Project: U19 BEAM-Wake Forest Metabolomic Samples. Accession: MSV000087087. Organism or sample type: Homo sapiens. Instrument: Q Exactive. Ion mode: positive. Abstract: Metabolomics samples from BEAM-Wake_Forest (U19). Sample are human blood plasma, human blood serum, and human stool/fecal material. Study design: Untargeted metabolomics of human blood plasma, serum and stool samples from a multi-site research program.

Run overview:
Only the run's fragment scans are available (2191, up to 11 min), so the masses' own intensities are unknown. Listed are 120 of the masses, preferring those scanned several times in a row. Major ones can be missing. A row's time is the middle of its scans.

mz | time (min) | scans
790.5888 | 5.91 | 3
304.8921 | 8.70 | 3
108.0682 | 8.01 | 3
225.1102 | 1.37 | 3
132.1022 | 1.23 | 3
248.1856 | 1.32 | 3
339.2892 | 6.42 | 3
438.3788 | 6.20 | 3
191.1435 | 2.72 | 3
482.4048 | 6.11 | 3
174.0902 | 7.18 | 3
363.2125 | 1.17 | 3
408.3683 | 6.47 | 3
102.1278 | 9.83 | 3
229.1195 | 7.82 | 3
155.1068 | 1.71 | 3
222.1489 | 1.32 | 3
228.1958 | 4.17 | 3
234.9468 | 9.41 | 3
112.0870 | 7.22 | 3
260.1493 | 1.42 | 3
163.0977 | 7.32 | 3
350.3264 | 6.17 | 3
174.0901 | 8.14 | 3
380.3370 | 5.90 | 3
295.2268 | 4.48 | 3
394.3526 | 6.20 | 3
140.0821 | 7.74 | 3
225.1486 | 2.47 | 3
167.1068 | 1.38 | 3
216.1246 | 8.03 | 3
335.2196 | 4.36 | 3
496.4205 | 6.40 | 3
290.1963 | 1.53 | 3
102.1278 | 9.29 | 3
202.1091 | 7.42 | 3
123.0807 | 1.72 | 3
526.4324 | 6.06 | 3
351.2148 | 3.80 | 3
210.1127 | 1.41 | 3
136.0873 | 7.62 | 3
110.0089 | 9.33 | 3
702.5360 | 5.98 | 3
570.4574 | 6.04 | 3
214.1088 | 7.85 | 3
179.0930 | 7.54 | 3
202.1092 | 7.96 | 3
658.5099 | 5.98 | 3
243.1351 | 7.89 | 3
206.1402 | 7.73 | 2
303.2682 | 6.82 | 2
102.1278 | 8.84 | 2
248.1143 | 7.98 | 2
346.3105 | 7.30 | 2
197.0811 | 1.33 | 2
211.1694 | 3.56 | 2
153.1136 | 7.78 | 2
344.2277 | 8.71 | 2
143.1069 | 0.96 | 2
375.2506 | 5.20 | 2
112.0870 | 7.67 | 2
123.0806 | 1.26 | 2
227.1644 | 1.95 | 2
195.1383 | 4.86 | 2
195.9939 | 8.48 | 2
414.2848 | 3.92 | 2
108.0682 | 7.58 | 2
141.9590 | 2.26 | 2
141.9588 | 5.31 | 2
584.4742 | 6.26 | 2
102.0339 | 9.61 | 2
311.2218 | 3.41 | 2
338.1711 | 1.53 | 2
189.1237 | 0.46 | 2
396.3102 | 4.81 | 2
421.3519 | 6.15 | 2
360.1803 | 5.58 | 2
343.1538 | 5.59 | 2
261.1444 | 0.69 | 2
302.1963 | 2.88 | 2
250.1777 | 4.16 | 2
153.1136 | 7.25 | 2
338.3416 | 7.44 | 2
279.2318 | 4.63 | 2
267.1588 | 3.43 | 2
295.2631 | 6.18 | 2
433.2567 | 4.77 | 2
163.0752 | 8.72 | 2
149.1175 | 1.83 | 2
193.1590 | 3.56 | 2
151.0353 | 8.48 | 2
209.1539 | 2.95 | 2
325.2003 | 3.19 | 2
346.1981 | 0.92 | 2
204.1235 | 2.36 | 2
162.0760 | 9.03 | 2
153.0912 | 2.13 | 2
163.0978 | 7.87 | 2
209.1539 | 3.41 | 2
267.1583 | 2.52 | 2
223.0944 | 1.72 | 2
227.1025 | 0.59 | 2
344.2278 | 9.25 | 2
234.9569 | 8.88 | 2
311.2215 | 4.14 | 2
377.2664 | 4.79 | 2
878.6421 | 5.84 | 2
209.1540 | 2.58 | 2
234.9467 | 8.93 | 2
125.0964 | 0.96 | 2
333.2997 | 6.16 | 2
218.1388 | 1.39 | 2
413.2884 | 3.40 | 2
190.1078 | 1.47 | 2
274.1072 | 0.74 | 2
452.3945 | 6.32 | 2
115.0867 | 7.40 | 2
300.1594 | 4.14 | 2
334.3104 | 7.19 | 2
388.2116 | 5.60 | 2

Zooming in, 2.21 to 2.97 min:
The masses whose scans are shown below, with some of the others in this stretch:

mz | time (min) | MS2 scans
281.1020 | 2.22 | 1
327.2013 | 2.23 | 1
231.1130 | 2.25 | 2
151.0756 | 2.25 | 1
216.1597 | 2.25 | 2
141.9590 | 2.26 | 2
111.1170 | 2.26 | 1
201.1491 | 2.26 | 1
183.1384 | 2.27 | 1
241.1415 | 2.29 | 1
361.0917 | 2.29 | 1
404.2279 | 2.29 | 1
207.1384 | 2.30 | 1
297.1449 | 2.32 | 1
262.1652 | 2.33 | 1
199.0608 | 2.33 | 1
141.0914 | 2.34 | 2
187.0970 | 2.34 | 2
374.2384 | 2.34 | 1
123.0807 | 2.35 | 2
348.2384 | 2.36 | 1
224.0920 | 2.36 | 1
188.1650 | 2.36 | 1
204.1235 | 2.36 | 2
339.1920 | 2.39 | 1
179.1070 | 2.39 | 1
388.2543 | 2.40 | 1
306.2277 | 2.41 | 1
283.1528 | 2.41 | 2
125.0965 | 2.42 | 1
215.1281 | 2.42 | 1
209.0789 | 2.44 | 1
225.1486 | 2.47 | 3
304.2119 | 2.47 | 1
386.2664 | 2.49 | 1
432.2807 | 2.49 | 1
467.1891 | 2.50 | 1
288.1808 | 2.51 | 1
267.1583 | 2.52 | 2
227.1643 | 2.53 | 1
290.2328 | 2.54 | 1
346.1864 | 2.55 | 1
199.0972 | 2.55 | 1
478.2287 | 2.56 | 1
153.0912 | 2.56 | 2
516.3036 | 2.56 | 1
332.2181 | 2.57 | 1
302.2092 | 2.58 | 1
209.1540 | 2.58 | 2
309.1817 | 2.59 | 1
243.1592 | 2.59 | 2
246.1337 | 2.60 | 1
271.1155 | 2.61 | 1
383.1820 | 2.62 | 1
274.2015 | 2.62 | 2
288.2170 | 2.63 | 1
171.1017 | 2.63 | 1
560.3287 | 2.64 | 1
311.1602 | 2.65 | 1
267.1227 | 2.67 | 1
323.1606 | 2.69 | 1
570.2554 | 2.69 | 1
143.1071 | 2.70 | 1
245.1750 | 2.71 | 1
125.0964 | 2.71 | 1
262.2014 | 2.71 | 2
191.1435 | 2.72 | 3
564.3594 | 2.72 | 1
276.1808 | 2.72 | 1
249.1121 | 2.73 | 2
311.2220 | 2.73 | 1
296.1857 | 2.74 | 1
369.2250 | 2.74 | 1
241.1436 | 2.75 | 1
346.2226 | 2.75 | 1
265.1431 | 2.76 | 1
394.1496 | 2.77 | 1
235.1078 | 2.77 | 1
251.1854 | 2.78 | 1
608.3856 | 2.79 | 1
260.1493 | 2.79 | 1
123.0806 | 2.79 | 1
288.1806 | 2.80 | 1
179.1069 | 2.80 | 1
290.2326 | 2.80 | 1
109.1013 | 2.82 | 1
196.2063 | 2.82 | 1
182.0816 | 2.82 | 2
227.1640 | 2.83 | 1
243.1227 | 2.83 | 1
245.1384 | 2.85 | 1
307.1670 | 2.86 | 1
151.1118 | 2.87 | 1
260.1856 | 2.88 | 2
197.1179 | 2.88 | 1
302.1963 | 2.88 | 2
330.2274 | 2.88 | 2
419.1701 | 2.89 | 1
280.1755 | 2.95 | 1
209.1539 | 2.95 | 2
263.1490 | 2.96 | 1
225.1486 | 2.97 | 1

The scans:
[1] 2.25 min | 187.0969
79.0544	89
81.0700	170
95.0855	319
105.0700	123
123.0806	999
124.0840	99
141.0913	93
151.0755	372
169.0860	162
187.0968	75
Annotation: The ion is C9H15O4+. Estimated probability 1.00.
Annotated peaks:
- 79.0544 C6H7+
- 81.0700 C6H9+
- 95.0855 C7H11+ (loss of C2H4O4)
- 105.0700 C8H9+
- 123.0806 C8H11O+ (loss of CH2O2 + H2O)
- 141.0913 C8H13O2+ (loss of CH2O2)
- 151.0755 C9H11O2+ (loss of 2 H2O)
- 169.0860 C9H13O3+ (loss of H2O)
- 187.0968 C9H15O4+ precursor

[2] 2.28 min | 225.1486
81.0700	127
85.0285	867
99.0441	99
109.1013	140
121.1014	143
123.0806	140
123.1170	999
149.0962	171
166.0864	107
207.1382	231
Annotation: The ion is C13H21O3+. Estimated probability 1.00.
Annotated peaks:
- 81.0700 C6H9+
- 85.0285 C4H5O2+
- 99.0441 C5H7O2+
- 109.1013 C8H13+
- 121.1014 C9H13+
- 123.0806 C8H11O+
- 123.1170 C9H15+
- 149.0962 C10H13O+ (loss of C3H8O2)
- 207.1382 C13H19O2+ (loss of H2O)

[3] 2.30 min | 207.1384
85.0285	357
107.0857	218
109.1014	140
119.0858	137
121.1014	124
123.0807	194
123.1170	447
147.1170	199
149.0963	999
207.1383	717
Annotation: The ion is C13H19O2+. Estimated probability 0.99.
Annotated peaks:
- 85.0285 C4H5O2+
- 107.0857 C8H11+
- 109.1014 C8H13+ (loss of C5H6O2)
- 119.0858 C9H11+ (loss of C4H8O2)
- 121.1014 C9H13+ (loss of C4H6O2)
- 123.0807 C8H11O+ (loss of C5H8O)
- 123.1170 C9H15+ (loss of C4H4O2)
- 147.1170 C11H15+ (loss of C2H4O2)
- 149.0963 C10H13O+ (loss of C3H6O)
- 207.1383 C13H19O2+ precursor

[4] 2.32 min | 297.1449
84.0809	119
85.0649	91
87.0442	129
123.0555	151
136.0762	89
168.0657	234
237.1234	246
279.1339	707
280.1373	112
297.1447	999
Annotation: Likely formula C14H20N2O5 ([M+H]+, ion C14H21N2O5+). Estimated probability 0.71.
Annotated peaks:
- 84.0809 C5H10N+
- 85.0649 C5H9O+
- 87.0442 C4H7O2+
- 123.0555 C6H7N2O+
- 136.0762 C8H10NO+
- 168.0657 C8H10NO3+
- 237.1234 C12H17N2O3+ (loss of C2H4O2)
- 279.1339 C14H19N2O4+ (loss of H2O)
- 297.1447 C14H21N2O5+ precursor

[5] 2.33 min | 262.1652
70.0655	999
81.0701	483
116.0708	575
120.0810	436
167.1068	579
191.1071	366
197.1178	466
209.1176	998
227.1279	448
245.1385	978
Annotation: The ion is C12H24NO5+. Estimated probability 1.00.
Annotated peaks:
- 81.0701 C6H9+
- 167.1068 C10H15O2+
- 191.1071 C12H15O2+
- 197.1178 C11H17O3+
- 209.1176 C12H17O3+ (loss of 2 H2O + NH3)
- 227.1279 C12H19O4+ (loss of H2O + NH3)
- 245.1385 C12H21O5+ (loss of NH3)

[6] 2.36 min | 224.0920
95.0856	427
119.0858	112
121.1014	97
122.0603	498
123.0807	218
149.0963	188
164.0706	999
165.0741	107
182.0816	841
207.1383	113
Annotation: The ion is C11H14NO4+. Estimated probability 0.99.
Annotated peaks:
- 95.0856 C7H11+
- 119.0858 C9H11+
- 121.1014 C9H13+
- 122.0603 C7H8NO+
- 123.0807 C8H11O+
- 149.0963 C10H13O+ (loss of CHNO3)
- 164.0706 C9H10NO2+ (loss of C2H4O2)
- 182.0816 C9H12NO3+ (loss of C2H2O)

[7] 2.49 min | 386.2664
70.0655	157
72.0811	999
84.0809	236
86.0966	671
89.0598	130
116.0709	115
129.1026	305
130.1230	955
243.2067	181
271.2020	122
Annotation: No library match. No formula scored well. Fragments with one fitting formula: 130.1230 C7H16NO+, 129.1026 C6H13N2O+, 116.0709 C5H10NO2+, 89.0598 C4H9O2+, 86.0966 C5H12N+, 84.0809 C5H10N+, 72.0811 C4H10N+, 70.0655 C4H8N+.

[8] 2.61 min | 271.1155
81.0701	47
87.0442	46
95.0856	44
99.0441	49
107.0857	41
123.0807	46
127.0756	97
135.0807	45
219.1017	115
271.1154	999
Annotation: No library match. No formula scored well. Fragments with one fitting formula: 135.0807 C9H11O+, 127.0756 C7H11O2+, 107.0857 C8H11+, 99.0441 C5H7O2+, 95.0856 C7H11+, 87.0442 C4H7O2+, 81.0701 C6H9+.

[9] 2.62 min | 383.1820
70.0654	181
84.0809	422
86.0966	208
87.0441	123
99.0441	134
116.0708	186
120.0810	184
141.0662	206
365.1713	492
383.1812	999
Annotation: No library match. Ranked ion formulas (unconfirmed): C19H23N6O3+ 0.52; C18H27N2O7+ 0.32; C19H31N2O2S2+ 0.09. Top candidate: [M+H]+ of C19H22N6O3. If C19H23N6O3+: fragment formulas: 365.1713 C19H21N6O2+, 141.0662 C6H9N2O2+, 120.0810 C8H10N+, 116.0708 C5H10NO2+, 99.0441 C5H7O2+, 87.0441 C4H7O2+, 86.0966 C5H12N+, 84.0809 C5H10N+, 70.0654 C4H8N+. Precursor loses H2O to 365.1713.

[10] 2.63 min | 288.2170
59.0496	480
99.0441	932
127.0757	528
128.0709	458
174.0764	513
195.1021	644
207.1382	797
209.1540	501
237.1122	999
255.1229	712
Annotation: Ion formula probably C15H30NO4+. This scan alone may not settle the call. Estimated probability 0.77.
Annotated peaks:
- 59.0496 C3H7O+
- 99.0441 C5H7O2+
- 127.0757 C7H11O2+
- 174.0764 C7H12NO4+
- 207.1382 C13H19O2+
- 209.1540 C13H21O2+

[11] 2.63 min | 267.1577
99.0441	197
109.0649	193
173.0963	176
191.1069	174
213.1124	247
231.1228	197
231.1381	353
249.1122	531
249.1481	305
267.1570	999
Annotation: Ion formula probably C13H24NaO4+. This scan alone may not settle the call. Estimated probability 0.69.
Annotated peaks:
- 99.0441 C5H7O2+
- 109.0649 C7H9O+
- 267.1570 C13H24NaO4+ precursor

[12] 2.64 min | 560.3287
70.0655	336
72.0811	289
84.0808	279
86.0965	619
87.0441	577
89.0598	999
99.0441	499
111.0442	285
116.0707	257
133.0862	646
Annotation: Ion formula probably C24H50NO13+. This scan alone may not settle the call. Estimated probability 0.75.
Annotated peaks:
- 87.0441 C4H7O2+
- 89.0598 C4H9O2+
- 99.0441 C5H7O2+
- 111.0442 C6H7O2+
- 133.0862 C6H13O3+

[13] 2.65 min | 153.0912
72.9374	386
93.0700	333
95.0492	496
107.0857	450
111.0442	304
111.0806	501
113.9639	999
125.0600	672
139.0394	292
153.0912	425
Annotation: Likely formula C9H12O2 ([M+H]+, ion C9H13O2+). Estimated probability 0.76.
Annotated peaks:
- 93.0700 C7H9+ (loss of C2H4O2)
- 95.0492 C6H7O+ (loss of C3H6O)
- 107.0857 C8H11+ (loss of CH2O2)
- 111.0442 C6H7O2+ (loss of C3H6)
- 111.0806 C7H11O+ (loss of C2H2O)
- 125.0600 C7H9O2+ (loss of C2H4)
- 153.0912 C9H13O2+ precursor
Structure candidates for C9H12O2 [M+H]+, most likely first:
- 2-Propenyl 2,4-hexadienoate, C=CCOC(=O)C=CC=CC (0.08)
- 4-(5-methyl-2-furanyl)-2-butanone, CC(=O)CCc1ccc(C)o1 (0.03)
- something else (0.89)

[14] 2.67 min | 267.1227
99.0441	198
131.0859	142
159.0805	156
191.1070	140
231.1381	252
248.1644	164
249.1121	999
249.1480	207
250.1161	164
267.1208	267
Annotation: The ion is C14H19O5+. This scan alone may not settle the call. Estimated probability 0.98.
Annotated peaks:
- 99.0441 C5H7O2+
- 131.0859 C10H11+
- 159.0805 C11H11O+
- 191.1070 C12H15O2+ (loss of C2H4O3)
- 249.1121 C14H17O4+ (loss of H2O)
- 267.1208 C14H19O5+ precursor

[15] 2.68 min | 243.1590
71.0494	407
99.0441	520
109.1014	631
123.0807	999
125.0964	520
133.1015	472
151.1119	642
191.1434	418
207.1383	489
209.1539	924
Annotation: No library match. No formula scored well. Precursor loses 2 H2O to 207.1383. Fragments with one fitting formula: 151.1119 C10H15O+, 125.0964 C8H13O+, 123.0807 C8H11O+, 109.1014 C8H13+, 99.0441 C5H7O2+, 71.0494 C4H7O+.

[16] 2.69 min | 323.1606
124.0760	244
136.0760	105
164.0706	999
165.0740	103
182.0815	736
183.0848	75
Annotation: Ion formula probably C16H23N2O5+. Estimated probability 0.51.
Annotated peaks:
- 124.0760 C7H10NO+
- 136.0760 C8H10NO+
- 164.0706 C9H10NO2+
- 182.0815 C9H12NO3+

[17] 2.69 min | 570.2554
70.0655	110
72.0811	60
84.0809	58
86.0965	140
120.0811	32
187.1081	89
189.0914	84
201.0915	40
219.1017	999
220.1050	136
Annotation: [M+NH4]+ of C27H36O12; a weak lead is 5'-Methoxyisolariciresinol 3alpha-O-beta-glucopyranoside, COc1cc2c(cc1O)C(c1cc(OC)c(O)c(OC)c1)C(COC1OC(CO)C(O)C(O)C1O)C(CO)C2 or something close to it. Estimated probability 0.52. Likely class: Lignan glycosides.
Annotated peaks:
- 189.0914 C12H13O2+
- 219.1017 C13H15O3+
Structure candidates for C27H36O12 [M+NH4]+, most likely first:
- 5'-Methoxyisolariciresinol 3alpha-O-beta-glucopyranoside, COc1cc2c(cc1O)C(c1cc(OC)c(O)c(OC)c1)C(COC1OC(CO)C(O)C(O)C1O)C(CO)C2 (0.17)
- Lyoniside, COc1cc(C2c3c(cc(OC)c(O)c3OC)CC(CO)C2COC2OCC(O)C(O)C2O)cc(OC)c1O (0.13)
- something else (0.70)

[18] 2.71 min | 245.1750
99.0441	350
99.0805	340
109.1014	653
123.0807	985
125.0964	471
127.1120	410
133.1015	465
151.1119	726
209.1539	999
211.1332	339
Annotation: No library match. No formula scored well. Precursor loses 2 H2O to 209.1539. Fragments with one fitting formula: 127.1120 C8H15O+, 125.0964 C8H13O+, 109.1014 C8H13+, 99.0805 C6H11O+, 99.0441 C5H7O2+.

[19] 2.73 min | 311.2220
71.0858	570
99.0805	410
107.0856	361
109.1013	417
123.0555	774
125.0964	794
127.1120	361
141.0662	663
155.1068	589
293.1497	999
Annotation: The ion is C18H31O4+. Estimated probability 1.00.
Annotated peaks:
- 71.0858 C5H11+
- 99.0805 C6H11O+
- 107.0856 C8H11+
- 109.1013 C8H13+
- 125.0964 C8H13O+
- 127.1120 C8H15O+
- 155.1068 C9H15O2+

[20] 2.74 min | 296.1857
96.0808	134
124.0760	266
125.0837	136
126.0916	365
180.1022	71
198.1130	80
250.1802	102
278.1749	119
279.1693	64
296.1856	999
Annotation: The ion is C16H26NO4+. Estimated probability 0.99.
Annotated peaks:
- 96.0808 C6H10N+
- 124.0760 C7H10NO+
- 126.0916 C7H12NO+
- 180.1022 C10H14NO2+
- 198.1130 C10H16NO3+ (loss of C6H10O)
- 250.1802 C15H24NO2+ (loss of CH2O2)
- 278.1749 C16H24NO3+ (loss of H2O)
- 296.1856 C16H26NO4+ precursor

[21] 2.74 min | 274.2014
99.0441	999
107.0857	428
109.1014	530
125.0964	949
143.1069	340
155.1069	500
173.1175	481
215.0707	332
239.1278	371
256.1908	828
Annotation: Ion formula probably C14H28NO4+. Estimated probability 0.89.
Annotated peaks:
- 99.0441 C5H7O2+
- 107.0857 C8H11+
- 109.1014 C8H13+
- 125.0964 C8H13O+
- 143.1069 C8H15O2+
- 155.1069 C9H15O2+
- 173.1175 C9H17O3+
- 256.1908 C14H26NO3+ (loss of H2O)

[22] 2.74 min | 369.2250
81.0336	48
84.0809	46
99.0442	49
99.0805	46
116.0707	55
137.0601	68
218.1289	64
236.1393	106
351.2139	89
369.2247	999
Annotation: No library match. No formula scored well. Precursor loses H2O to 351.2139. Fragments with one fitting formula: 137.0601 C8H9O2+, 116.0707 C5H10NO2+, 99.0805 C6H11O+, 99.0442 C5H7O2+, 84.0809 C5H10N+, 81.0336 C5H5O+.

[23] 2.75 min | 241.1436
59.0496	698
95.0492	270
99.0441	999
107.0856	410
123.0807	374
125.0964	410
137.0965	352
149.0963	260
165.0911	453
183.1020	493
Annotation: The ion is C13H21O4+. Estimated probability 0.93.
Annotated peaks:
- 59.0496 C3H7O+
- 95.0492 C6H7O+
- 99.0441 C5H7O2+
- 107.0856 C8H11+
- 123.0807 C8H11O+
- 125.0964 C8H13O+
- 137.0965 C9H13O+
- 149.0963 C10H13O+ (loss of C3H8O3)
- 165.0911 C10H13O2+ (loss of C3H8O2)
- 183.1020 C10H15O3+ (loss of C3H6O)

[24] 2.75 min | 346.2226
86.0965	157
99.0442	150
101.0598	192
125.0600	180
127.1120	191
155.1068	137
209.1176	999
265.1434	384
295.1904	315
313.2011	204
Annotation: Likely formula C17H28O6 ([M+NH4]+, ion C17H32NO6+). Estimated probability 0.79.
Annotated peaks:
- 99.0442 C5H7O2+
- 101.0598 C5H9O2+
- 125.0600 C7H9O2+
- 127.1120 C8H15O+
- 155.1068 C9H15O2+
- 265.1434 C15H21O4+

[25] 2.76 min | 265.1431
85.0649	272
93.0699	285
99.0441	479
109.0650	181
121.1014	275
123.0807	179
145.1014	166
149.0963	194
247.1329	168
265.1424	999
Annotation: The ion is C15H21O4+. This scan alone may not settle the call. Estimated probability 0.97.
Annotated peaks:
- 85.0649 C5H9O+
- 93.0699 C7H9+
- 99.0441 C5H7O2+
- 109.0650 C7H9O+
- 121.1014 C9H13+
- 123.0807 C8H11O+
- 145.1014 C11H13+
- 149.0963 C10H13O+
- 247.1329 C15H19O3+ (loss of H2O)
- 265.1424 C15H21O4+ precursor

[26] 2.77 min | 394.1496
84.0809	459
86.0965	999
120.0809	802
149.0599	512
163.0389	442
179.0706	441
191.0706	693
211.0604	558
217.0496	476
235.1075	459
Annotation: The ion is C19H24NO8+. Estimated probability 0.93.
Annotated peaks:
- 149.0599 C9H9O2+
- 163.0389 C9H7O3+
- 179.0706 C10H11O3+
- 191.0706 C11H11O3+
- 211.0604 C10H11O5+
- 217.0496 C12H9O4+

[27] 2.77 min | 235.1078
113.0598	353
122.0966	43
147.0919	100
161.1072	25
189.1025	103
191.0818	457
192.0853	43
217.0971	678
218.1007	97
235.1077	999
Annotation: The ion is C12H15N2O3+. Estimated probability 1.00.
Annotated peaks:
- 113.0598 C6H9O2+
- 122.0966 C8H12N+
- 147.0919 C9H11N2+ (loss of C3H4O3)
- 189.1025 C11H13N2O+ (loss of CH2O2)
- 191.0818 C10H11N2O2+ (loss of C2H4O)
- 217.0971 C12H13N2O2+ (loss of H2O)
- 235.1077 C12H15N2O3+ precursor

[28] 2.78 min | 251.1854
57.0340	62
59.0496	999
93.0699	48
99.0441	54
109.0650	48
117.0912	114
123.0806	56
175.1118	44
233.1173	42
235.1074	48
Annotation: Likely formula C12H26O5 ([M+H]+, ion C12H27O5+). Estimated probability 0.95. Likely class: Organooxygen compounds.
Annotated peaks:
- 57.0340 C3H5O+
- 59.0496 C3H7O+
- 93.0699 C7H9+
- 99.0441 C5H7O2+
- 109.0650 C7H9O+
- 117.0912 C6H13O2+
- 123.0806 C8H11O+
Structure candidates for C12H26O5 [M+H]+, most likely first:
- Tetrapropylene glycol, CC(O)COC(C)COC(C)COC(C)CO (0.48)
- CC(O)COCC(C)OC(C)COCC(C)O (0.05)
- 1-[2-[2-(2-hydroxypropoxy)propoxy]propoxy]propan-2-ol, CC(O)COCC(C)OCC(C)OCC(C)O (0.04)
- CC(O)COC(C)COCC(C)OCC(C)O (0.04)
- something else (0.39)

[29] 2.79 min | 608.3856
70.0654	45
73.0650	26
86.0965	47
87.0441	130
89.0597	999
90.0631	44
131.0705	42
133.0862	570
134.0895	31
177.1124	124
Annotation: [M+NH4]+ of C26H54O14. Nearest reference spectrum HO-PEG13-OH, C(COCCOCCOCCO)OCCOCCOCCOCCOCCOCCOCCOCCOCCO; the fit is partial, so an isomer is as likely.
Annotated peaks:
- 73.0650 C4H9O+
- 87.0441 C4H7O2+
- 89.0597 C4H9O2+
- 133.0862 C6H13O3+
- 177.1124 C8H17O4+

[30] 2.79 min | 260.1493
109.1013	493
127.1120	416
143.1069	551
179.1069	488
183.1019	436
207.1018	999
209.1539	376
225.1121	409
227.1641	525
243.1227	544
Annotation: Likely formula C12H18O5 ([M+NH4]+, ion C12H22NO5+). Estimated probability 0.96.
Annotated peaks:
- 109.1013 C8H13+
- 127.1120 C8H15O+
- 143.1069 C8H15O2+
- 179.1069 C11H15O2+
- 183.1019 C10H15O3+ (loss of C2H7NO2)
- 207.1018 C12H15O3+ (loss of 2 H2O + NH3)
- 225.1121 C12H17O4+ (loss of H2O + NH3)
- 243.1227 C12H19O5+ (loss of NH3)

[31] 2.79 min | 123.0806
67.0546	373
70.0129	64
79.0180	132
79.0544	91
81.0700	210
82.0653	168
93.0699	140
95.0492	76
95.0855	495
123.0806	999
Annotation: Likely formula C8H10O ([M+H]+, ion C8H11O+). Estimated probability 0.84.
Annotated peaks:
- 67.0546 C5H7+ (loss of C3H4O)
- 79.0180 C5H3O+ (loss of C3H8)
- 79.0544 C6H7+ (loss of C2H4O)
- 81.0700 C6H9+ (loss of C2H2O)
- 93.0699 C7H9+ (loss of CH2O)
- 95.0492 C6H7O+ (loss of C2H4)
- 95.0855 C7H11+ (loss of CO)
- 123.0806 C8H11O+ precursor

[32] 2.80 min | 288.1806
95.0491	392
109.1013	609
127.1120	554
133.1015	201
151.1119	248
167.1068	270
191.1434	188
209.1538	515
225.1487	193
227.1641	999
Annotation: The ion is C14H26NO5+. Estimated probability 0.99.
Annotated peaks:
- 95.0491 C6H7O+
- 109.1013 C8H13+
- 127.1120 C8H15O+
- 133.1015 C10H13+
- 151.1119 C10H15O+
- 167.1068 C10H15O2+
- 191.1434 C13H19O+
- 209.1538 C13H21O2+ (loss of CH5NO3)
- 225.1487 C13H21O3+ (loss of CH5NO2)
- 227.1641 C13H23O3+ (loss of CH3NO2)

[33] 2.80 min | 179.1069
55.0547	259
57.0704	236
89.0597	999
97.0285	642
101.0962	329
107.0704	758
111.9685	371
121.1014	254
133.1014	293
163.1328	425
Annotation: Likely formula C11H14O2 ([M+H]+, ion C11H15O2+). Estimated probability 0.81.
Annotated peaks:
- 55.0547 C4H7+
- 57.0704 C4H9+
- 97.0285 C5H5O2+ (loss of C6H10)
- 121.1014 C9H13+ (loss of C2H2O2)
- 133.1014 C10H13+ (loss of CH2O2)

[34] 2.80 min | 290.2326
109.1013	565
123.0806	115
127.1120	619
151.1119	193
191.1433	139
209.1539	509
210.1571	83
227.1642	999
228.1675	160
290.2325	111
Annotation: Likely formula C15H28O4 ([M+NH4]+, ion C15H32NO4+). Estimated probability 0.85.
Annotated peaks:
- 109.1013 C8H13+
- 123.0806 C8H11O+
- 127.1120 C8H15O+
- 151.1119 C10H15O+
- 191.1433 C13H19O+
- 209.1539 C13H21O2+
- 227.1642 C13H23O3+
- 290.2325 C15H32NO4+ precursor

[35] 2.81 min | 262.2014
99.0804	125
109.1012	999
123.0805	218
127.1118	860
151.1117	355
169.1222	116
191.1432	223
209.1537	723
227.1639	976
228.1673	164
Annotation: Likely formula C13H24O4 ([M+NH4]+, ion C13H28NO4+). Estimated probability 0.99.
Annotated peaks:
- 99.0804 C6H11O+
- 109.1012 C8H13+
- 123.0805 C8H11O+
- 127.1118 C8H15O+
- 151.1117 C10H15O+
- 169.1222 C10H17O2+
- 191.1432 C13H19O+
- 209.1537 C13H21O2+ (loss of 2 H2O + NH3)
- 227.1639 C13H23O3+ (loss of H2O + NH3)
Structure candidates for C13H24O4 [M+NH4]+, most likely first:
- CC(=O)CCC(O)C1(C)CCC(C(C)(C)O)O1 (0.11)
- something else (0.89)

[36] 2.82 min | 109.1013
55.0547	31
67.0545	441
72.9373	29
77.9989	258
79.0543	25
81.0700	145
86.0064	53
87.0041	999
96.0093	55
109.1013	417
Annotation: The ion is C8H13+. This scan alone may not settle the call. Some main peaks are unassigned, so the spectrum may be mixed.

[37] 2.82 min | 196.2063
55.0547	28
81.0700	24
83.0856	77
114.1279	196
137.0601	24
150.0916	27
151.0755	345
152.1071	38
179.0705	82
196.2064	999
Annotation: Ion formula probably C13H26N+.

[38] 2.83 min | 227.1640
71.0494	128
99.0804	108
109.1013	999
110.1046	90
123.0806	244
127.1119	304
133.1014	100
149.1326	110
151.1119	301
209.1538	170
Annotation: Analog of 6-[(2Z)-pent-2-en-1-yl]oxan-2-one (CCC=CCC1CCCC(=O)O1); mass difference +58.0419, +C3H6O. That gives C13H22O3 ([M+H]+). The scaffold is a hypothesis.
Annotated peaks:
- 71.0494 C4H7O+
- 109.1013 C8H13+
- 123.0806 C8H11O+
- 127.1119 C8H15O+
- 133.1014 C10H13+
- 151.1119 C10H15O+ (loss of C3H8O2)
- 209.1538 C13H21O2+ (loss of H2O)

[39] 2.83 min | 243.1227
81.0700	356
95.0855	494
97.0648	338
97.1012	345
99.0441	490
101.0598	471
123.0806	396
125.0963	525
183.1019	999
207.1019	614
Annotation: Comes out with scan 30, and together they fit one molecule, C12H18O5, as [M+NH4]+ there and [M+H]+ here. The ion is then C12H19O5+.
Annotated peaks:
- 81.0700 C6H9+
- 95.0855 C7H11+
- 97.0648 C6H9O+
- 97.1012 C7H13+
- 99.0441 C5H7O2+
- 101.0598 C5H9O2+
- 123.0806 C8H11O+
- 125.0963 C8H13O+
- 183.1019 C10H15O3+ (loss of C2H4O2)
- 207.1019 C12H15O3+ (loss of 2 H2O)

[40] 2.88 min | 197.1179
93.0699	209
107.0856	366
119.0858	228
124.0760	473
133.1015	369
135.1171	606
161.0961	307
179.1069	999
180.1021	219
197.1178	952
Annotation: [M+H]+ of C11H16O3, probably Loliolide, CC1(C)CC(O)CC2(C)OC(=O)C=C12. Estimated probability 0.80. Likely class: Benzofurans.
Annotated peaks:
- 93.0699 C7H9+
- 107.0856 C8H11+ (loss of C3H6O3)
- 119.0858 C9H11+ (loss of C2H6O3)
- 133.1015 C10H13+ (loss of CH2O2 + H2O)
- 135.1171 C10H15+ (loss of CH2O3)
- 161.0961 C11H13O+ (loss of 2 H2O)
- 179.1069 C11H15O2+ (loss of H2O)
- 197.1178 C11H17O3+ precursor
Structure candidates for C11H16O3 [M+H]+, most likely first:
- Loliolide, CC1(C)CC(O)CC2(C)OC(=O)C=C12 (0.80)
- something else (0.20)

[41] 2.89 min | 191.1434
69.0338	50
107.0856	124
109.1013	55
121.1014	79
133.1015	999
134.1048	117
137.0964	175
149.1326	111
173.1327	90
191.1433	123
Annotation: The ion is C13H19O+. Estimated probability 1.00.
Annotated peaks:
- 69.0338 C4H5O+
- 107.0856 C8H11+ (loss of C5H8O)
- 109.1013 C8H13+ (loss of C5H6O)
- 121.1014 C9H13+ (loss of C4H6O)
- 133.1015 C10H13+ (loss of C3H6O)
- 137.0964 C9H13O+ (loss of C4H6)
- 149.1326 C11H17+ (loss of C2H2O)
- 173.1327 C13H17+ (loss of H2O)
- 191.1433 C13H19O+ precursor

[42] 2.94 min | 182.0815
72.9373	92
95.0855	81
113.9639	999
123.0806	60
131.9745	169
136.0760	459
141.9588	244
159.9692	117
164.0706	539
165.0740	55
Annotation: Likely formula C9H11NO3 ([M+H]+, ion C9H12NO3+). Some main peaks are unassigned, so the spectrum may be mixed.

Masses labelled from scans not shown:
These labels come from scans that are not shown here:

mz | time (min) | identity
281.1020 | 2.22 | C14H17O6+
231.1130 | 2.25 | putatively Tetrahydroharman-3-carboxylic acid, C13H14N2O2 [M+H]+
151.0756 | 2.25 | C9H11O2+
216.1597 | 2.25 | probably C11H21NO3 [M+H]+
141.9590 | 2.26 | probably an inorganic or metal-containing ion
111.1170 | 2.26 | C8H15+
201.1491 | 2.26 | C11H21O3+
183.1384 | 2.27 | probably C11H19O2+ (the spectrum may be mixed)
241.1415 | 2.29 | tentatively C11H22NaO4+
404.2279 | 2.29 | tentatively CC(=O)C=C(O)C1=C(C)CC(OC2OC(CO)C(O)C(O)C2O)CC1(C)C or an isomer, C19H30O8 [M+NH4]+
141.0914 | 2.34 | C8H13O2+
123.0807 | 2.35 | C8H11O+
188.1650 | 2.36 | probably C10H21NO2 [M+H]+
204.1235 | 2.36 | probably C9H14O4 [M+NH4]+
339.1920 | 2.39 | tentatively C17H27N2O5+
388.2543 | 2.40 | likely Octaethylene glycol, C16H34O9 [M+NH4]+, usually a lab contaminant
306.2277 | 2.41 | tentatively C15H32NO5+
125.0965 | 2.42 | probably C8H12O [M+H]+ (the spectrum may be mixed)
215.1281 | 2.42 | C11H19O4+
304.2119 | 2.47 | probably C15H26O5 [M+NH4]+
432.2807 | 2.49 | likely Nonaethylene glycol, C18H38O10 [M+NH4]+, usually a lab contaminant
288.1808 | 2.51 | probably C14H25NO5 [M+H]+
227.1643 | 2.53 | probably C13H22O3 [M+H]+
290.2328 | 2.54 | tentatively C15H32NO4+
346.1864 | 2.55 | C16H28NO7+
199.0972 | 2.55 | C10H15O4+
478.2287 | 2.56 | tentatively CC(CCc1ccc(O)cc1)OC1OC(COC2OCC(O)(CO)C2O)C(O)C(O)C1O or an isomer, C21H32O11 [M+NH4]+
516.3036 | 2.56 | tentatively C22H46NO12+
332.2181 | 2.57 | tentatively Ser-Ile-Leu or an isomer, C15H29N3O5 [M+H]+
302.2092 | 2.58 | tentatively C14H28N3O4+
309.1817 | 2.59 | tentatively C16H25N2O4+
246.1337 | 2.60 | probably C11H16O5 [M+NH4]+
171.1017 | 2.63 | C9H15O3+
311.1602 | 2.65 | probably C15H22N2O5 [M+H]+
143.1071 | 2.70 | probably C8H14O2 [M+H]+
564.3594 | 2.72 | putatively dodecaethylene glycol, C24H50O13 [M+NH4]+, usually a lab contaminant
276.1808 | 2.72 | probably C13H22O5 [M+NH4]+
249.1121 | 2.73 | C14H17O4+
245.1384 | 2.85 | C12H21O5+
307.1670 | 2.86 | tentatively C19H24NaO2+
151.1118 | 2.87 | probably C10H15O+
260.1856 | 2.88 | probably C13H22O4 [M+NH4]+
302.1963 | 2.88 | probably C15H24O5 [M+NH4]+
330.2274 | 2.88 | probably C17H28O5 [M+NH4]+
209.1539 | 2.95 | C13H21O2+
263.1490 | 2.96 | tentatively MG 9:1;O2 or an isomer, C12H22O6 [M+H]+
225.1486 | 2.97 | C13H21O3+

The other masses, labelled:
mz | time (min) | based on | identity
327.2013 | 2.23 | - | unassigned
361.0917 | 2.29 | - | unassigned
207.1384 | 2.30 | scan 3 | C13H19O2+
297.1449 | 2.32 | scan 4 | probably C14H20N2O5 [M+H]+
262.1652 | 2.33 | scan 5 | C12H24NO5+
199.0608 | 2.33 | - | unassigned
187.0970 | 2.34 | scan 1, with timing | probably [M+H]+ of the molecule that gives 204.1235 (C9H14O4)
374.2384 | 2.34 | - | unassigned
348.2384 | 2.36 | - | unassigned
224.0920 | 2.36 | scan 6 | C11H14NO4+
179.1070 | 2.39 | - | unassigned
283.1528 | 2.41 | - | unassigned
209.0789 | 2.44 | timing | probably [M+Na]+ of the molecule that gives 204.1235 (C9H14O4)
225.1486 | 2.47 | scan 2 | C13H21O3+
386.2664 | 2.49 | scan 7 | unassigned
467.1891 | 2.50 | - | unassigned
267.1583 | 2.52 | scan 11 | tentatively C13H24NaO4+
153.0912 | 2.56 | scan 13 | probably C9H12O2 [M+H]+
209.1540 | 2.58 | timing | probably [M+H-H2O]+ of the molecule that gives 227.1643 (C13H22O3)
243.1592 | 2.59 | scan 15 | unassigned
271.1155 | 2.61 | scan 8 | unassigned
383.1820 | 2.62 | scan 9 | unassigned
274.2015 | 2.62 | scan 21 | tentatively C14H28NO4+
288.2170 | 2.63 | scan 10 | tentatively C15H30NO4+
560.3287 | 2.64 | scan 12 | tentatively C24H50NO13+
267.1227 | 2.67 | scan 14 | probably C14H19O5+
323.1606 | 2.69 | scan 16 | tentatively C16H23N2O5+
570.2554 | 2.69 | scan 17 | tentatively 5'-Methoxyisolariciresinol 3alpha-O-beta-glucopyranoside or an isomer, C27H36O12 [M+NH4]+
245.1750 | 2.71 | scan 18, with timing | probably [M+H]+ of the molecule that gives 262.2014 (C13H24O4)
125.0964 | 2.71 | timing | probably [M+H-H2O]+ of the molecule that gives 143.1071 (C8H14O2)
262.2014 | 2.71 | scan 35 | probably C13H24O4 [M+NH4]+
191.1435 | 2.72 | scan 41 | C13H19O+
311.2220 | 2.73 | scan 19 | C18H31O4+
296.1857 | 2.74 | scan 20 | C16H26NO4+
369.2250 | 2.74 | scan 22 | unassigned
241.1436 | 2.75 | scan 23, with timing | probably [M+H-H2O]+ of the molecule that gives 276.1808 (C13H22O5)
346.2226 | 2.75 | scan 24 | probably C17H28O6 [M+NH4]+
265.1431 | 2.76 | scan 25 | probably C15H21O4+
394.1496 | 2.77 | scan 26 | C19H24NO8+
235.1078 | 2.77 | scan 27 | C12H15N2O3+
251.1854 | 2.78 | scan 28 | probably C12H26O5 [M+H]+
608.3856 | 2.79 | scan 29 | tentatively HO-PEG13-OH or an isomer, C26H54O14 [M+NH4]+, usually a lab contaminant
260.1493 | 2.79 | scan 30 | probably C12H18O5 [M+NH4]+
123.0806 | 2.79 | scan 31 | probably C8H10O [M+H]+
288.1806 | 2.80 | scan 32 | C14H26NO5+
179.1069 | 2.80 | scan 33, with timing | probably [M+H-H2O]+ of the molecule that gives 197.1179 (likely Loliolide)
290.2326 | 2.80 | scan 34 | probably C15H28O4 [M+NH4]+
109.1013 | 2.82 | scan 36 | probably C8H13+ (the spectrum may be mixed)
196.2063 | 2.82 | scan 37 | tentatively C13H26N+
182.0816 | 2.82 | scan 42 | probably C9H11NO3 [M+H]+ (the spectrum may be mixed)
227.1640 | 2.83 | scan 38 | probably C13H22O3 [M+H]+
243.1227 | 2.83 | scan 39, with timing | probably [M+H]+ of the molecule that gives 260.1493 (C12H18O5)
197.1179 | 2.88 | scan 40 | likely Loliolide, C11H16O3 [M+H]+
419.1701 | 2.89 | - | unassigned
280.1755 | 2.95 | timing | probably [M+NH4]+ of the molecule that gives 263.1490 (tentatively MG 9:1;O2 or an isomer)

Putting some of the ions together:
- At 2.36 min, 3 masses probably come from one molecule, C9H14O4: 204.1235 [M+NH4]+, 187.0970 [M+H]+ and 209.0789 [M+Na]+.
- At 2.53 min, 2 masses probably come from one molecule, C13H22O3: 227.1643 [M+H]+ and 209.1540 [M+H-H2O]+.
- At 2.70 min, 2 masses probably come from one molecule, C8H14O2: 143.1071 [M+H]+ and 125.0964 [M+H-H2O]+.
- At 2.71 min, 2 masses probably come from one molecule, C13H24O4: 262.2014 [M+NH4]+ and 245.1750 [M+H]+.
- At 2.72 min, 2 masses probably come from one molecule, C13H22O5: 276.1808 [M+NH4]+ and 241.1436 [M+H-H2O]+.
- At 2.79 min, 2 masses probably come from one molecule, C12H18O5: 260.1493 [M+NH4]+ and 243.1227 [M+H]+.
- At 2.88 min, 2 masses probably come from one molecule, likely Loliolide (C11H16O3): 197.1179 [M+H]+ and 179.1069 [M+H-H2O]+.
- At 2.96 min, 2 masses probably come from one molecule, tentatively MG 9:1;O2 or an isomer (C12H22O6): 263.1490 [M+H]+ and 280.1755 [M+NH4]+.